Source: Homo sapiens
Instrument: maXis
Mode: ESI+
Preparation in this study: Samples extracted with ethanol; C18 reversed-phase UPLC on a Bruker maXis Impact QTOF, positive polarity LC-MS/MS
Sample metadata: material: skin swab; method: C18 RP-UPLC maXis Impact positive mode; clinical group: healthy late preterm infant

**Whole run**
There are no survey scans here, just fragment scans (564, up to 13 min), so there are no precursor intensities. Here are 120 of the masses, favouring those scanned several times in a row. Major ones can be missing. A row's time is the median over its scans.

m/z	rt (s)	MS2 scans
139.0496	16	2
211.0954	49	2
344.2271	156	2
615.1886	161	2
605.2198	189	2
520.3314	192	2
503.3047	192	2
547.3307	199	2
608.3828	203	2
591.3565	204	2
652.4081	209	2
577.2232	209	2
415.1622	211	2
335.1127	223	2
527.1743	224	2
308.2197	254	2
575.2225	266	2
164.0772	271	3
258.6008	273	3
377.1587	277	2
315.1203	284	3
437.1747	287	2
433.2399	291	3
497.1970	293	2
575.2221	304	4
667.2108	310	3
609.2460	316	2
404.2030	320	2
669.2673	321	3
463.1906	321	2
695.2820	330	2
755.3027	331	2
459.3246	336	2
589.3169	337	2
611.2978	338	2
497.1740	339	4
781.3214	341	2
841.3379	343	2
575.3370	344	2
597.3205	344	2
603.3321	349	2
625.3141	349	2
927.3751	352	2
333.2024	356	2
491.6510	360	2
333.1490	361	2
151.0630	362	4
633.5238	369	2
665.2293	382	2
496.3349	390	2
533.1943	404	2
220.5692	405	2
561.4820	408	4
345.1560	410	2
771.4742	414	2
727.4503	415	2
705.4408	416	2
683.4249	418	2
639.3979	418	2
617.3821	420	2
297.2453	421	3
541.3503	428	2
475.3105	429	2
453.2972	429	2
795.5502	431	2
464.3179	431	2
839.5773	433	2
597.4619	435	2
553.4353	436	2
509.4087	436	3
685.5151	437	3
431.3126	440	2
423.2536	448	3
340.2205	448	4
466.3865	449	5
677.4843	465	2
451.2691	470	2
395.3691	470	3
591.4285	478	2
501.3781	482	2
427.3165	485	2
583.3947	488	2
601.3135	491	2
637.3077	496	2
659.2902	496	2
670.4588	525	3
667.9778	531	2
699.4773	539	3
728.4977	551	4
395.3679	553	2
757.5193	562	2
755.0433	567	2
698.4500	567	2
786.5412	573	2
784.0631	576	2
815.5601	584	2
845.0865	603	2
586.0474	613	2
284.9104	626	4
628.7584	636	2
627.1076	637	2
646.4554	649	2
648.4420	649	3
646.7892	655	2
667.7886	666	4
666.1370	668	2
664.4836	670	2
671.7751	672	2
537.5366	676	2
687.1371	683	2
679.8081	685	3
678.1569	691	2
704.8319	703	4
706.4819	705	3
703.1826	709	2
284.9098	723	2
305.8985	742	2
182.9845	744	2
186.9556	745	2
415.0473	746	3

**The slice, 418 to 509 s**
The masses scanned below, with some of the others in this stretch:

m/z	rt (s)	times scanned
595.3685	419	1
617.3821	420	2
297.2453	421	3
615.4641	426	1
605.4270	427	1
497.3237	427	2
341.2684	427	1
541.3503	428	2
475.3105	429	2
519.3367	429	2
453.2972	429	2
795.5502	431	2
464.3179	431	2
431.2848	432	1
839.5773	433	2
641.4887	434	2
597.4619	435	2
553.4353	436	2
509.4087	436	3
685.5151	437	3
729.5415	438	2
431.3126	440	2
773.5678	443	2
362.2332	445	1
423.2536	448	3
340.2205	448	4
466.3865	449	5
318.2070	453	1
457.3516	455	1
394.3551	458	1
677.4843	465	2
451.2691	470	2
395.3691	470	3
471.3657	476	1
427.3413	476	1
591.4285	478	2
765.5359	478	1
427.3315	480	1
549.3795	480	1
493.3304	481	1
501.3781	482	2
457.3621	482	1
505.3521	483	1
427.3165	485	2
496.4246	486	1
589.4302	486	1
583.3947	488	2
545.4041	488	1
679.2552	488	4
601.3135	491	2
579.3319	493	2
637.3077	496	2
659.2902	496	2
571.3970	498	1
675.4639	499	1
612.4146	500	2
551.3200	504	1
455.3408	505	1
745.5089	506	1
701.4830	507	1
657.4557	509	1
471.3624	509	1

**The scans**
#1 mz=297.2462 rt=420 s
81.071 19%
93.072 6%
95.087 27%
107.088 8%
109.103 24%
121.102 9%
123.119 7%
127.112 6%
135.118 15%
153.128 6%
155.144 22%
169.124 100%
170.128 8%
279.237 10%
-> Ion formula C18H33O3+; adduct and structure open. This scan alone may not settle the call. Estimated probability 0.97.
Peak formulas, by exact mass: m/z 81.071 C6H9+ | m/z 95.087 C7H11+ | m/z 109.103 C8H13+ | m/z 121.102 C9H13+ | m/z 127.112 C8H15O+ | m/z 135.118 C10H15+ | m/z 153.128 C10H17O+ | m/z 169.124 C10H17O2+

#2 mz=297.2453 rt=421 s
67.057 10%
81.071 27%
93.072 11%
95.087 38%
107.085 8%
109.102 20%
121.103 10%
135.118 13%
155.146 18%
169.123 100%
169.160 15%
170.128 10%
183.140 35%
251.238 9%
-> Ion formula C18H33O3+; adduct and structure open. This scan alone may not settle the call. Estimated probability 0.97.
Peak formulas, by exact mass: m/z 81.071 C6H9+ | m/z 95.087 C7H11+ | m/z 107.085 C8H11+ | m/z 109.102 C8H13+ | m/z 135.118 C10H15+ | m/z 169.123 C10H17O2+ | m/z 169.160 C11H21O+ | m/z 251.238 C17H31O+

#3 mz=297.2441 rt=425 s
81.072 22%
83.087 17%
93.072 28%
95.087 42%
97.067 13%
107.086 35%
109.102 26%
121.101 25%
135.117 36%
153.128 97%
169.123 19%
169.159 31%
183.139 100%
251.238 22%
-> Ion formula C18H33O3+; adduct and structure open. Estimated probability 1.00.
Peak formulas, by exact mass: m/z 83.087 C6H11+ | m/z 95.087 C7H11+ | m/z 107.086 C8H11+ | m/z 109.102 C8H13+ | m/z 121.101 C9H13+ | m/z 135.117 C10H15+ | m/z 153.128 C10H17O+ | m/z 169.123 C10H17O2+ | m/z 169.159 C11H21O+ | m/z 183.139 C11H19O2+ | m/z 251.238 C17H31O+

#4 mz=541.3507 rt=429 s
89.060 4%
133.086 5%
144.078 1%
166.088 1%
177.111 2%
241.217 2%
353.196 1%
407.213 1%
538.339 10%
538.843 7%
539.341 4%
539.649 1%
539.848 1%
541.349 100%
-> By mass alone: 89.060 C4H9O2+.

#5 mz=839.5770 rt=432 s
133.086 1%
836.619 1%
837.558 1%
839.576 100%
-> Tentative composition C41H84NaO15+. This scan alone may not settle the call.

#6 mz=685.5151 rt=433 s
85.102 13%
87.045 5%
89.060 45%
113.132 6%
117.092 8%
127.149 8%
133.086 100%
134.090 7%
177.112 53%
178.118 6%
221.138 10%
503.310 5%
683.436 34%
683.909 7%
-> Ion C35H73O12+, likely [M+H]+ of C35H72O12; structure open. Estimated probability 0.88. Likely class: Organooxygen compounds.
Possible structures for C35H72O12 [M+H]+ (probability): CCCCCCCCCCCCCOCCOCCOCCOCCOCCOCCOCCOCCOCCOCCOCCO: 0.42 | CC(C)CCCCCCCCCCOCCOCCOCCOCCOCCOCCOCCOCCOCCOCCOCCO: 0.05 | none of these: 0.53
Peak formulas, by exact mass: m/z 85.102 C6H13+ | m/z 87.045 C4H7O2+ | m/z 89.060 C4H9O2+ | m/z 113.132 C8H17+ | m/z 117.092 C6H13O2+ | m/z 127.149 C9H19+ | m/z 133.086 C6H13O3+ | m/z 177.112 C8H17O4+ | m/z 221.138 C10H21O5+ | m/z 503.310 C22H47O12+

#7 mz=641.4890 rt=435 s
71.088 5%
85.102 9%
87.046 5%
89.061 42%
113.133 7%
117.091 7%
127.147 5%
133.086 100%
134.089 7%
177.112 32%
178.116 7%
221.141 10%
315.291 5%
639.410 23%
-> Ion C33H69O11+, likely [M+H]+ of C33H68O11; structure open. This scan alone may not settle the call. Estimated probability 0.85.
Possible structures for C33H68O11 [M+H]+ (probability): C13-Alcohol-10-ethoxylate, CCCCCCCCCCCCCOCCOCCOCCOCCOCCOCCOCCOCCOCCOCCO: 0.27 | none of these: 0.73
Peak formulas, by exact mass: m/z 85.102 C6H13+ | m/z 89.061 C4H9O2+ | m/z 113.133 C8H17+ | m/z 117.091 C6H13O2+ | m/z 127.147 C9H19+ | m/z 133.086 C6H13O3+ | m/z 177.112 C8H17O4+ | m/z 315.291 C19H39O3+

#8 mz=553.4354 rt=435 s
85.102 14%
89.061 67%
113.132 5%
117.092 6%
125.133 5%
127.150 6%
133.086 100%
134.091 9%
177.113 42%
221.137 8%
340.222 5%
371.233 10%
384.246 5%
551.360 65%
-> Ion C29H61O9+, likely [M+H]+ of C29H60O9; structure open. Estimated probability 0.88. Likely class: Organooxygen compounds. This scan alone may not settle the call.
Possible structures for C29H60O9 [M+H]+ (probability): CCCCCCCCCCCCCOCCOCCOCCOCCOCCOCCOCCOCCO: 0.19 | none of these: 0.81
Peak formulas, by exact mass: m/z 85.102 C6H13+ | m/z 89.061 C4H9O2+ | m/z 113.132 C8H17+ | m/z 117.092 C6H13O2+ | m/z 125.133 C9H17+ | m/z 127.150 C9H19+ | m/z 133.086 C6H13O3+ | m/z 177.113 C8H17O4+ | m/z 221.137 C10H21O5+

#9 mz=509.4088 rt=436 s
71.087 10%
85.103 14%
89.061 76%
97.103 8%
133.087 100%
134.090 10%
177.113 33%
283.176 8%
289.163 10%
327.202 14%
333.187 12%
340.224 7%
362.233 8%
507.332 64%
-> Tentative composition C27H57O8+. Estimated probability 0.52.
Possible structures for C27H56O8 [M+H]+ (probability): CCCCCCCCCCCCCOCCOCCOCCOCCOCCOCCOCCO: 0.21 | CC(C)CCCCCCCCCCOCCOCCOCCOCCOCCOCCOCCO: 0.04 | none of these: 0.75
Peak formulas, by exact mass: m/z 71.087 C5H11+ | m/z 85.103 C6H13+ | m/z 283.176 C12H27O7+ | m/z 327.202 C14H31O8+

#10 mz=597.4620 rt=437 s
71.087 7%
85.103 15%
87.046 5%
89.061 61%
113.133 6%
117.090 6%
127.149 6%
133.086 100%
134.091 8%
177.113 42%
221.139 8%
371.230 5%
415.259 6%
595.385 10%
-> Ion C31H65O10+, likely [M+H]+ of C31H64O10; structure open. This scan alone may not settle the call. Estimated probability 0.87.
Possible structures for C31H64O10 [M+H]+ (probability): CCCCCCCCCCCCCOCCOCCOCCOCCOCCOCCOCCOCCOCCO: 0.21 | CC(C)CCCCCCCCCCOCCOCCOCCOCCOCCOCCOCCOCCOCCO: 0.03 | CCCCCCCCCCC(C)COCCOCCOCCOCCOCCOCCOCCOCCOCCO: 0.03 | none of these: 0.73
Peak formulas, by exact mass: m/z 71.087 C5H11+ | m/z 85.103 C6H13+ | m/z 87.046 C4H7O2+ | m/z 89.061 C4H9O2+ | m/z 113.133 C8H17+ | m/z 117.090 C6H13O2+ | m/z 127.149 C9H19+ | m/z 133.086 C6H13O3+ | m/z 177.113 C8H17O4+ | m/z 221.139 C10H21O5+ | m/z 371.230 C16H35O9+

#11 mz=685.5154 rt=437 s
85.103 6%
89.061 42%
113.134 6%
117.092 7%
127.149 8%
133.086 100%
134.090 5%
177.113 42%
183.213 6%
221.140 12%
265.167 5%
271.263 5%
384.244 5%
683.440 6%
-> [M+H]+ of C35H72O12; a weak lead is CCCCCCCCCCCCCOCCOCCOCCOCCOCCOCCOCCOCCOCCOCCOCCO or something close to it. Estimated probability 0.50. Likely class: Organooxygen compounds.
Possible structures for C35H72O12 [M+H]+ (probability): CCCCCCCCCCCCCOCCOCCOCCOCCOCCOCCOCCOCCOCCOCCOCCO: 0.42 | CC(C)CCCCCCCCCCOCCOCCOCCOCCOCCOCCOCCOCCOCCOCCOCCO: 0.05 | none of these: 0.53
Peak formulas, by exact mass: m/z 85.103 C6H13+ | m/z 89.061 C4H9O2+ | m/z 113.134 C8H17+ | m/z 117.092 C6H13O2+ | m/z 127.149 C9H19+ | m/z 133.086 C6H13O3+ | m/z 177.113 C8H17O4+ | m/z 221.140 C10H21O5+ | m/z 271.263 C17H35O2+

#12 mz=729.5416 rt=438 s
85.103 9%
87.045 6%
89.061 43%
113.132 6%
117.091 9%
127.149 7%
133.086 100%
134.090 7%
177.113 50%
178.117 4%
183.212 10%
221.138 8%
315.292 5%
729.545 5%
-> Tentative composition C37H77O13+. This ion alone may not settle the call. Estimated probability 0.81.
Peak formulas, by exact mass: m/z 85.103 C6H13+ | m/z 87.045 C4H7O2+ | m/z 89.061 C4H9O2+ | m/z 113.132 C8H17+ | m/z 117.091 C6H13O2+ | m/z 127.149 C9H19+ | m/z 133.086 C6H13O3+ | m/z 177.113 C8H17O4+ | m/z 183.212 C13H27+ | m/z 221.138 C10H21O5+

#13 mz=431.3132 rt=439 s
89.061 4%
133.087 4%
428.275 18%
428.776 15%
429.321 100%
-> Tentative composition C25H44NaO4+. This ion alone may not settle the call. Some main peaks are unassigned, so the spectrum may be mixed.

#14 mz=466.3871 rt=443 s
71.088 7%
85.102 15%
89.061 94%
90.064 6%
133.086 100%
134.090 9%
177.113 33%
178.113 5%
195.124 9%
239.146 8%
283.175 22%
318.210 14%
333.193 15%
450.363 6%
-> By mass alone: 89.061 C4H9O2+, 85.102 C6H13+.

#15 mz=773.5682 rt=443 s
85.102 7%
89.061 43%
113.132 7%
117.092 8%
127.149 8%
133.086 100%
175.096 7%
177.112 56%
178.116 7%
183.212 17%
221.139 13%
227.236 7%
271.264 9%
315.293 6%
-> By mass alone: 127.149 C9H19+, 113.132 C8H17+, 89.061 C4H9O2+, 85.102 C6H13+.

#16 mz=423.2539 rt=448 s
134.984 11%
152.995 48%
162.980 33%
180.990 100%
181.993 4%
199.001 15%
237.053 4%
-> Tentatively dibutyl 2-dibutoxyphosphorylbutanedioate, CCCCOC(=O)CC(C(=O)OCCCC)P(=O)(OCCCC)OCCCC (C20H39O7P, [M+H]+). This scan alone may not settle the call. Estimated probability 0.55.
Possible structures for C20H39O7P [M+H]+ (probability): dibutyl 2-dibutoxyphosphorylbutanedioate, CCCCOC(=O)CC(C(=O)OCCCC)P(=O)(OCCCC)OCCCC: 0.55 | none of these: 0.45
Peak formulas, by exact mass: m/z 134.984 C3H4O4P+ | m/z 152.995 C3H6O5P+ | m/z 162.980 C4H4O5P+ | m/z 180.990 C4H6O6P+ | m/z 237.053 C8H14O6P+

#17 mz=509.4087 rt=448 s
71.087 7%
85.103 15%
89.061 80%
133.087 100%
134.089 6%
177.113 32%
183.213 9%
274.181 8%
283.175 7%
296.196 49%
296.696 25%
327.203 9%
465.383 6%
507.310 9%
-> Ion formula C27H57O8+; adduct and structure open. This scan alone may not settle the call. Some main peaks are unassigned, so the spectrum may be mixed.

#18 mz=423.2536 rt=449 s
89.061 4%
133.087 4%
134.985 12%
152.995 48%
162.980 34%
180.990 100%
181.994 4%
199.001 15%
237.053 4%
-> Tentatively dibutyl 2-dibutoxyphosphorylbutanedioate, CCCCOC(=O)CC(C(=O)OCCCC)P(=O)(OCCCC)OCCCC (C20H39O7P, [M+H]+). This scan alone may not settle the call. Estimated probability 0.57.
Possible structures for C20H39O7P [M+H]+ (probability): dibutyl 2-dibutoxyphosphorylbutanedioate, CCCCOC(=O)CC(C(=O)OCCCC)P(=O)(OCCCC)OCCCC: 0.57 | none of these: 0.43
Peak formulas, by exact mass: m/z 134.985 C3H4O4P+ | m/z 152.995 C3H6O5P+ | m/z 162.980 C4H4O5P+ | m/z 180.990 C4H6O6P+ | m/z 237.053 C8H14O6P+

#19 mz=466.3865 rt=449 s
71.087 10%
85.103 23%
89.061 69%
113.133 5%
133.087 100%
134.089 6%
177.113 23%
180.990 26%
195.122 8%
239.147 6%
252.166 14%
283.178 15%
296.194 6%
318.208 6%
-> By mass alone: 113.133 C8H17+, 89.061 C4H9O2+.

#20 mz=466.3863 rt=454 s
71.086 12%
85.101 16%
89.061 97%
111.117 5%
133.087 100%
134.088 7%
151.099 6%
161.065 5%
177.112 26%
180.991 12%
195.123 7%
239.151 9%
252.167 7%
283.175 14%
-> By mass alone: 111.117 C8H15+, 85.101 C6H13+, 71.086 C5H11+.

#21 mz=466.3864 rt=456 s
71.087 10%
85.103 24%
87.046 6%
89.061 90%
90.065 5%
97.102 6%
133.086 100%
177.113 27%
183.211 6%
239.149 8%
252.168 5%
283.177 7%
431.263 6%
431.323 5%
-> By mass alone: 97.102 C7H13+, 89.061 C4H9O2+.

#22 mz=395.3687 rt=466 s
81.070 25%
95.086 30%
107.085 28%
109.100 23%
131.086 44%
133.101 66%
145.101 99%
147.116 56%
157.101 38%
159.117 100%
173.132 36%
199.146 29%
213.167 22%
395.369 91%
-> Ion C29H47+, likely [M+H-2H2O]+ of C29H50O2; structure open. Estimated probability 0.90.
Peak formulas, by exact mass: m/z 81.070 C6H9+ | m/z 95.086 C7H11+ | m/z 107.085 C8H11+ | m/z 109.100 C8H13+ | m/z 131.086 C10H11+ | m/z 133.101 C10H13+ | m/z 145.101 C11H13+ | m/z 147.116 C11H15+ | m/z 157.101 C12H13+ | m/z 159.117 C12H15+ | m/z 173.132 C13H17+ | m/z 199.146 C15H19+ | m/z 395.369 precursor

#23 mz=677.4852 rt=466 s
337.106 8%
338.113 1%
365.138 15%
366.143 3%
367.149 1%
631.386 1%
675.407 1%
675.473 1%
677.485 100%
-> Tentative composition C34H70NaO11+. This ion alone may not settle the call.

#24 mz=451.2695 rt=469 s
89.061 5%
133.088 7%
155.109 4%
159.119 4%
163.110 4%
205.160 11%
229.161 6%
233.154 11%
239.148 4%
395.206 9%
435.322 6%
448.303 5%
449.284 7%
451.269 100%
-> Tentatively Laserpitin, CC=C(C)C(=O)OC1CC(C)(O)C(=O)C(OC(=O)C(C)=CC)C2(C)CCC(O)(C(C)C)C12 (C25H38O7, [M+H]+). Estimated probability 0.56.
Possible structures for C25H38O7 [M+H]+ (probability): Laserpitin, CC=C(C)C(=O)OC1CC(C)(O)C(=O)C(OC(=O)C(C)=CC)C2(C)CCC(O)(C(C)C)C12: 0.56 | none of these: 0.44
Peak formulas, by exact mass: m/z 163.110 C11H15O+ | m/z 205.160 C14H21O+ | m/z 233.154 C15H21O2+ | m/z 239.148 C10H23O6+ | m/z 395.206 C21H31O7+ | m/z 451.269 precursor

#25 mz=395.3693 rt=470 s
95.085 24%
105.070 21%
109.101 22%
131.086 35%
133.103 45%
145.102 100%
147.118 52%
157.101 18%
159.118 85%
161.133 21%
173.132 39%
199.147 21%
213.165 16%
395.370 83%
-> Tentative composition C29H47+. Estimated probability 0.88.
Possible structures (probability): Ikshusterol, CCC(CCC(C)C1CCC2C3C(O)C=C4CC(O)CCC4(C)C3CCC12C)C(C)C as [M+H-2H2O]+: 0.19 | Stigmast-4-ene-3,6-diol, CCC(CCC(C)C1CCC2C3CC(O)C4=CC(O)CCC4(C)C3CCC12C)C(C)C as [M+H-2H2O]+: 0.04 | CCC(CCC(C)C1CCC2C3C=CC4=CC=CCC4(C)C3CCC12C)C(C)C as [M+H]+: 0.04 | none of these: 0.73
Peak formulas, by exact mass: m/z 95.085 C7H11+ | m/z 105.070 C8H9+ | m/z 109.101 C8H13+ | m/z 131.086 C10H11+ | m/z 145.102 C11H13+ | m/z 147.118 C11H15+ | m/z 157.101 C12H13+ | m/z 159.118 C12H15+ | m/z 161.133 C12H17+ | m/z 173.132 C13H17+ | m/z 199.147 C15H19+ | m/z 213.165 C16H21+ | m/z 395.370 precursor

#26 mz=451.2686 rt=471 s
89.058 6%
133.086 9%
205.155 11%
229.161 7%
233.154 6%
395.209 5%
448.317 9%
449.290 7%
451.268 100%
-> Ion C23H40NaO7+, likely [M+Na]+ of C23H40O7; structure open. This ion alone may not settle the call. Estimated probability 0.74.
Peak formulas, by exact mass: m/z 89.058 C4H9O2+ | m/z 133.086 C6H13O3+ | m/z 205.155 C12H22NaO+ | m/z 229.161 C16H21O+ | m/z 233.154 C15H21O2+ | m/z 451.268 precursor

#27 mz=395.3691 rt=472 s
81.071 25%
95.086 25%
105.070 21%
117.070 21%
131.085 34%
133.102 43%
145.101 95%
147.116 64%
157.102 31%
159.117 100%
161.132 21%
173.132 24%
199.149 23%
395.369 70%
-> Ion C29H47+, likely [M+H-2H2O]+ of C29H50O2; structure open. Estimated probability 0.90. Likely class: Steroids and steroid derivatives.
Peak formulas, by exact mass: m/z 81.071 C6H9+ | m/z 95.086 C7H11+ | m/z 105.070 C8H9+ | m/z 117.070 C9H9+ | m/z 131.085 C10H11+ | m/z 133.102 C10H13+ | m/z 145.101 C11H13+ | m/z 147.116 C11H15+ | m/z 157.102 C12H13+ | m/z 159.117 C12H15+ | m/z 161.132 C12H17+ | m/z 173.132 C13H17+ | m/z 199.149 C15H19+ | m/z 395.369 precursor

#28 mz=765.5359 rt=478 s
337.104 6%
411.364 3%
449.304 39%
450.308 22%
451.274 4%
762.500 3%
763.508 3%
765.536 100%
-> Tentative composition C42H79NaO8P+. This ion alone may not settle the call. Estimated probability 0.63.
Peak formulas, by exact mass: m/z 411.364 C29H47O+ | m/z 451.274 C20H45NaO7P+ | m/z 765.536 precursor

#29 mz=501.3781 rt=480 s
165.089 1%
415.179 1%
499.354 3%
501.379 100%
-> Ion formula C26H54NaO7+; adduct and structure open. This ion alone may not settle the call.

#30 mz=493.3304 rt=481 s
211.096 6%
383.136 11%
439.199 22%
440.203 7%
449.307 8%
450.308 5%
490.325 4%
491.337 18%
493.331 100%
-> Tentative composition C30H46NaO4+. This ion alone may not settle the call.

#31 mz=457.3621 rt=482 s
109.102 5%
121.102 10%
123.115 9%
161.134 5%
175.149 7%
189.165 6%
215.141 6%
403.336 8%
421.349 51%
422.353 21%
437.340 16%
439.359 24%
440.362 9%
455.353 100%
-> By mass alone: 121.102 C9H13+, 109.102 C8H13+.

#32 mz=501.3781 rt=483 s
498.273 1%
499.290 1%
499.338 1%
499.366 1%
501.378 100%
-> Tentative composition C26H54NaO7+. This ion alone may not settle the call.

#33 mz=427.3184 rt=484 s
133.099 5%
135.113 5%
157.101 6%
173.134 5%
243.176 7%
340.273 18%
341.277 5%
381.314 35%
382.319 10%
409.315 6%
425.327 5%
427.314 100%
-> Ion formula C28H43O3+; adduct and structure open. This scan alone may not settle the call. Estimated probability 0.93.
Peak formulas, by exact mass: m/z 157.101 C12H13+ | m/z 243.176 C17H23O+ | m/z 381.314 C27H41O+ | m/z 427.314 precursor

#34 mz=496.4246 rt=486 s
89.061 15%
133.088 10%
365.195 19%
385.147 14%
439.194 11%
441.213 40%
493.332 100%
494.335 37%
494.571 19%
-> Tentative composition C26H58NO7+. This scan alone may not settle the call. Some main peaks are unassigned, so the spectrum may be mixed.

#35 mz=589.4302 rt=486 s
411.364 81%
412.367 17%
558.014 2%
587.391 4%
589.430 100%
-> Tentative composition C30H62NaO9+. This ion alone may not settle the call.

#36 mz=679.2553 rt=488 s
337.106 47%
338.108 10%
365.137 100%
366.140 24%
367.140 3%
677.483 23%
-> Ranked ion formulas (unconfirmed): C40H39O10+, score 0.21.

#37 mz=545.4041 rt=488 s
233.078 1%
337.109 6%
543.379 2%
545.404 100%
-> Tentative composition C28H58NaO8+. This ion alone may not settle the call.

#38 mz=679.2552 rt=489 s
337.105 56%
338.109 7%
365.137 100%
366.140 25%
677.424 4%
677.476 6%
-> Ranked ion formulas (unconfirmed): C40H39O10+, score 0.17.

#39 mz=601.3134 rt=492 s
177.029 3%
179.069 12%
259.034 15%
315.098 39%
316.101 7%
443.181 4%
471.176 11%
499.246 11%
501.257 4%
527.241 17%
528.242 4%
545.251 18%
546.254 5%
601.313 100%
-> Ion C28H51NaO10P+, likely [M+Na]+ of C28H51O10P; structure open. This scan alone may not settle the call. Estimated probability 0.78.
Peak formulas, by exact mass: m/z 443.181 C19H33NaO8P+ | m/z 471.176 C20H33NaO9P+ | m/z 527.241 C24H41NaO9P+ | m/z 545.251 C24H43NaO10P+ | m/z 601.313 precursor

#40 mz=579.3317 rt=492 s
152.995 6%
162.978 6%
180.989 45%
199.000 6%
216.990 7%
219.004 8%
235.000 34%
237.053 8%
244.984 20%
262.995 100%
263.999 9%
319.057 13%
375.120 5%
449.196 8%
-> Appears at about the same time as scan 39, and together they fit one molecule, C28H51O10P, as [M+Na]+ there and [M+H]+ here. The ion is then C28H52O10P+.

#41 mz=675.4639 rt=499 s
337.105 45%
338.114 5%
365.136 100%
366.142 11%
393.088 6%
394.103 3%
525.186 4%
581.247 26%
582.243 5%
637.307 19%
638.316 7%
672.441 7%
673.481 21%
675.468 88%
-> Ion formula C34H68NaO11+; adduct and structure open. This ion alone may not settle the call.

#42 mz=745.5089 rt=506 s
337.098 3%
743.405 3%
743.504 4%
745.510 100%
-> Ion formula C38H74NaO12+; adduct and structure open. This ion alone may not settle the call.

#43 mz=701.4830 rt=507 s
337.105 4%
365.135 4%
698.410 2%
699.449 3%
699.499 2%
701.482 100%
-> Tentative composition C36H70NaO11+. This scan alone may not settle the call.

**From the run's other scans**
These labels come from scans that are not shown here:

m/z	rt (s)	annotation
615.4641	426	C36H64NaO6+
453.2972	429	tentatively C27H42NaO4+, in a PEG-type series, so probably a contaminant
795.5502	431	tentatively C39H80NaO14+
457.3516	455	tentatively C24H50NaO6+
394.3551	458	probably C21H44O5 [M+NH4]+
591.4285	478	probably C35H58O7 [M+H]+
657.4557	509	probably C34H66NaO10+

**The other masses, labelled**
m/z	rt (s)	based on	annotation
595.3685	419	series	likely a PEG-type polymer or detergent, in a series with steps of C2H4O
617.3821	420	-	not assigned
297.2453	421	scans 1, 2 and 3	probably C18H33O3+
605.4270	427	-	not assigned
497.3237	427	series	likely a PEG-type polymer or detergent, in a series with steps of C2H4O
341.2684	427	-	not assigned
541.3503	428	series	likely a PEG-type polymer or detergent, in a series with steps of C2H4O
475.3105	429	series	likely a PEG-type polymer or detergent, in a series with steps of C2H4O
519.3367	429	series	likely a PEG-type polymer or detergent, in a series with steps of C2H4O
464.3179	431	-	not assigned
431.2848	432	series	likely a PEG-type polymer or detergent, in a series with steps of C2H4O
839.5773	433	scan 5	tentatively C41H84NaO15+
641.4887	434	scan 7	probably C33H68O11 [M+H]+, in a PEG-type series, so probably a contaminant
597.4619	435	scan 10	probably C31H64O10 [M+H]+, in a PEG-type series, so probably a contaminant
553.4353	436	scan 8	probably C29H60O9 [M+H]+, in a PEG-type series, so probably a contaminant
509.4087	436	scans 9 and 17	tentatively C27H57O8+, in a PEG-type series, so probably a contaminant
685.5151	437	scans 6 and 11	tentatively CCCCCCCCCCCCCOCCOCCOCCOCCOCCOCCOCCOCCOCCOCCOCCO or an isomer, C35H72O12 [M+H]+, usually a lab contaminant
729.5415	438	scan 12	tentatively C37H77O13+, in a PEG-type series, so probably a contaminant
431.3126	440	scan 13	tentatively C25H44NaO4+ (the spectrum may be mixed)
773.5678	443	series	likely a PEG-type polymer or detergent, in a series with steps of C2H4O
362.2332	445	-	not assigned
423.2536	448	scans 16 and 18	tentatively dibutyl 2-dibutoxyphosphorylbutanedioate, C20H39O7P [M+H]+, usually a lab contaminant
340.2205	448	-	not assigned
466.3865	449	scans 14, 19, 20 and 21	not assigned
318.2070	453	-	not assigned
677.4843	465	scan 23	tentatively C34H70NaO11+
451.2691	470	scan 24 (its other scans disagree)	tentatively Laserpitin, C25H38O7 [M+H]+
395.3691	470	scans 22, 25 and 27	probably C29H50O2 [M+H-2H2O]+
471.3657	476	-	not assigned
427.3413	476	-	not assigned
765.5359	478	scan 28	tentatively C42H79NaO8P+
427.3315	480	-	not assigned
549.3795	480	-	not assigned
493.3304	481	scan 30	tentatively C30H46NaO4+
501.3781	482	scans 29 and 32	probably C26H54NaO7+
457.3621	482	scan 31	not assigned
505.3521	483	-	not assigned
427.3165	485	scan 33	probably C28H43O3+
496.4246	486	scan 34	tentatively C26H58NO7+ (the spectrum may be mixed)
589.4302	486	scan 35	tentatively C30H62NaO9+
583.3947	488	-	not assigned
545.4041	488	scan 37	tentatively C28H58NaO8+
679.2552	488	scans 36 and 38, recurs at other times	not assigned (perhaps background, or a peak's tail)
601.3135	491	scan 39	probably C28H51O10P [M+Na]+
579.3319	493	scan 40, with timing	probably [M+H]+ of the molecule that gives 601.3135 (C28H51O10P)
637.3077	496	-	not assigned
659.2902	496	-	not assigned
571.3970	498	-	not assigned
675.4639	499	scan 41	probably C34H68NaO11+
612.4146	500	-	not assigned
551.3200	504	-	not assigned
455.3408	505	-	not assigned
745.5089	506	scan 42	probably C38H74NaO12+
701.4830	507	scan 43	tentatively C36H70NaO11+
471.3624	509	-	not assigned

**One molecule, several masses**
- At 491 s, 2 masses probably come from one molecule, C28H51O10P: 601.3135 [M+Na]+ and 579.3319 [M+H]+.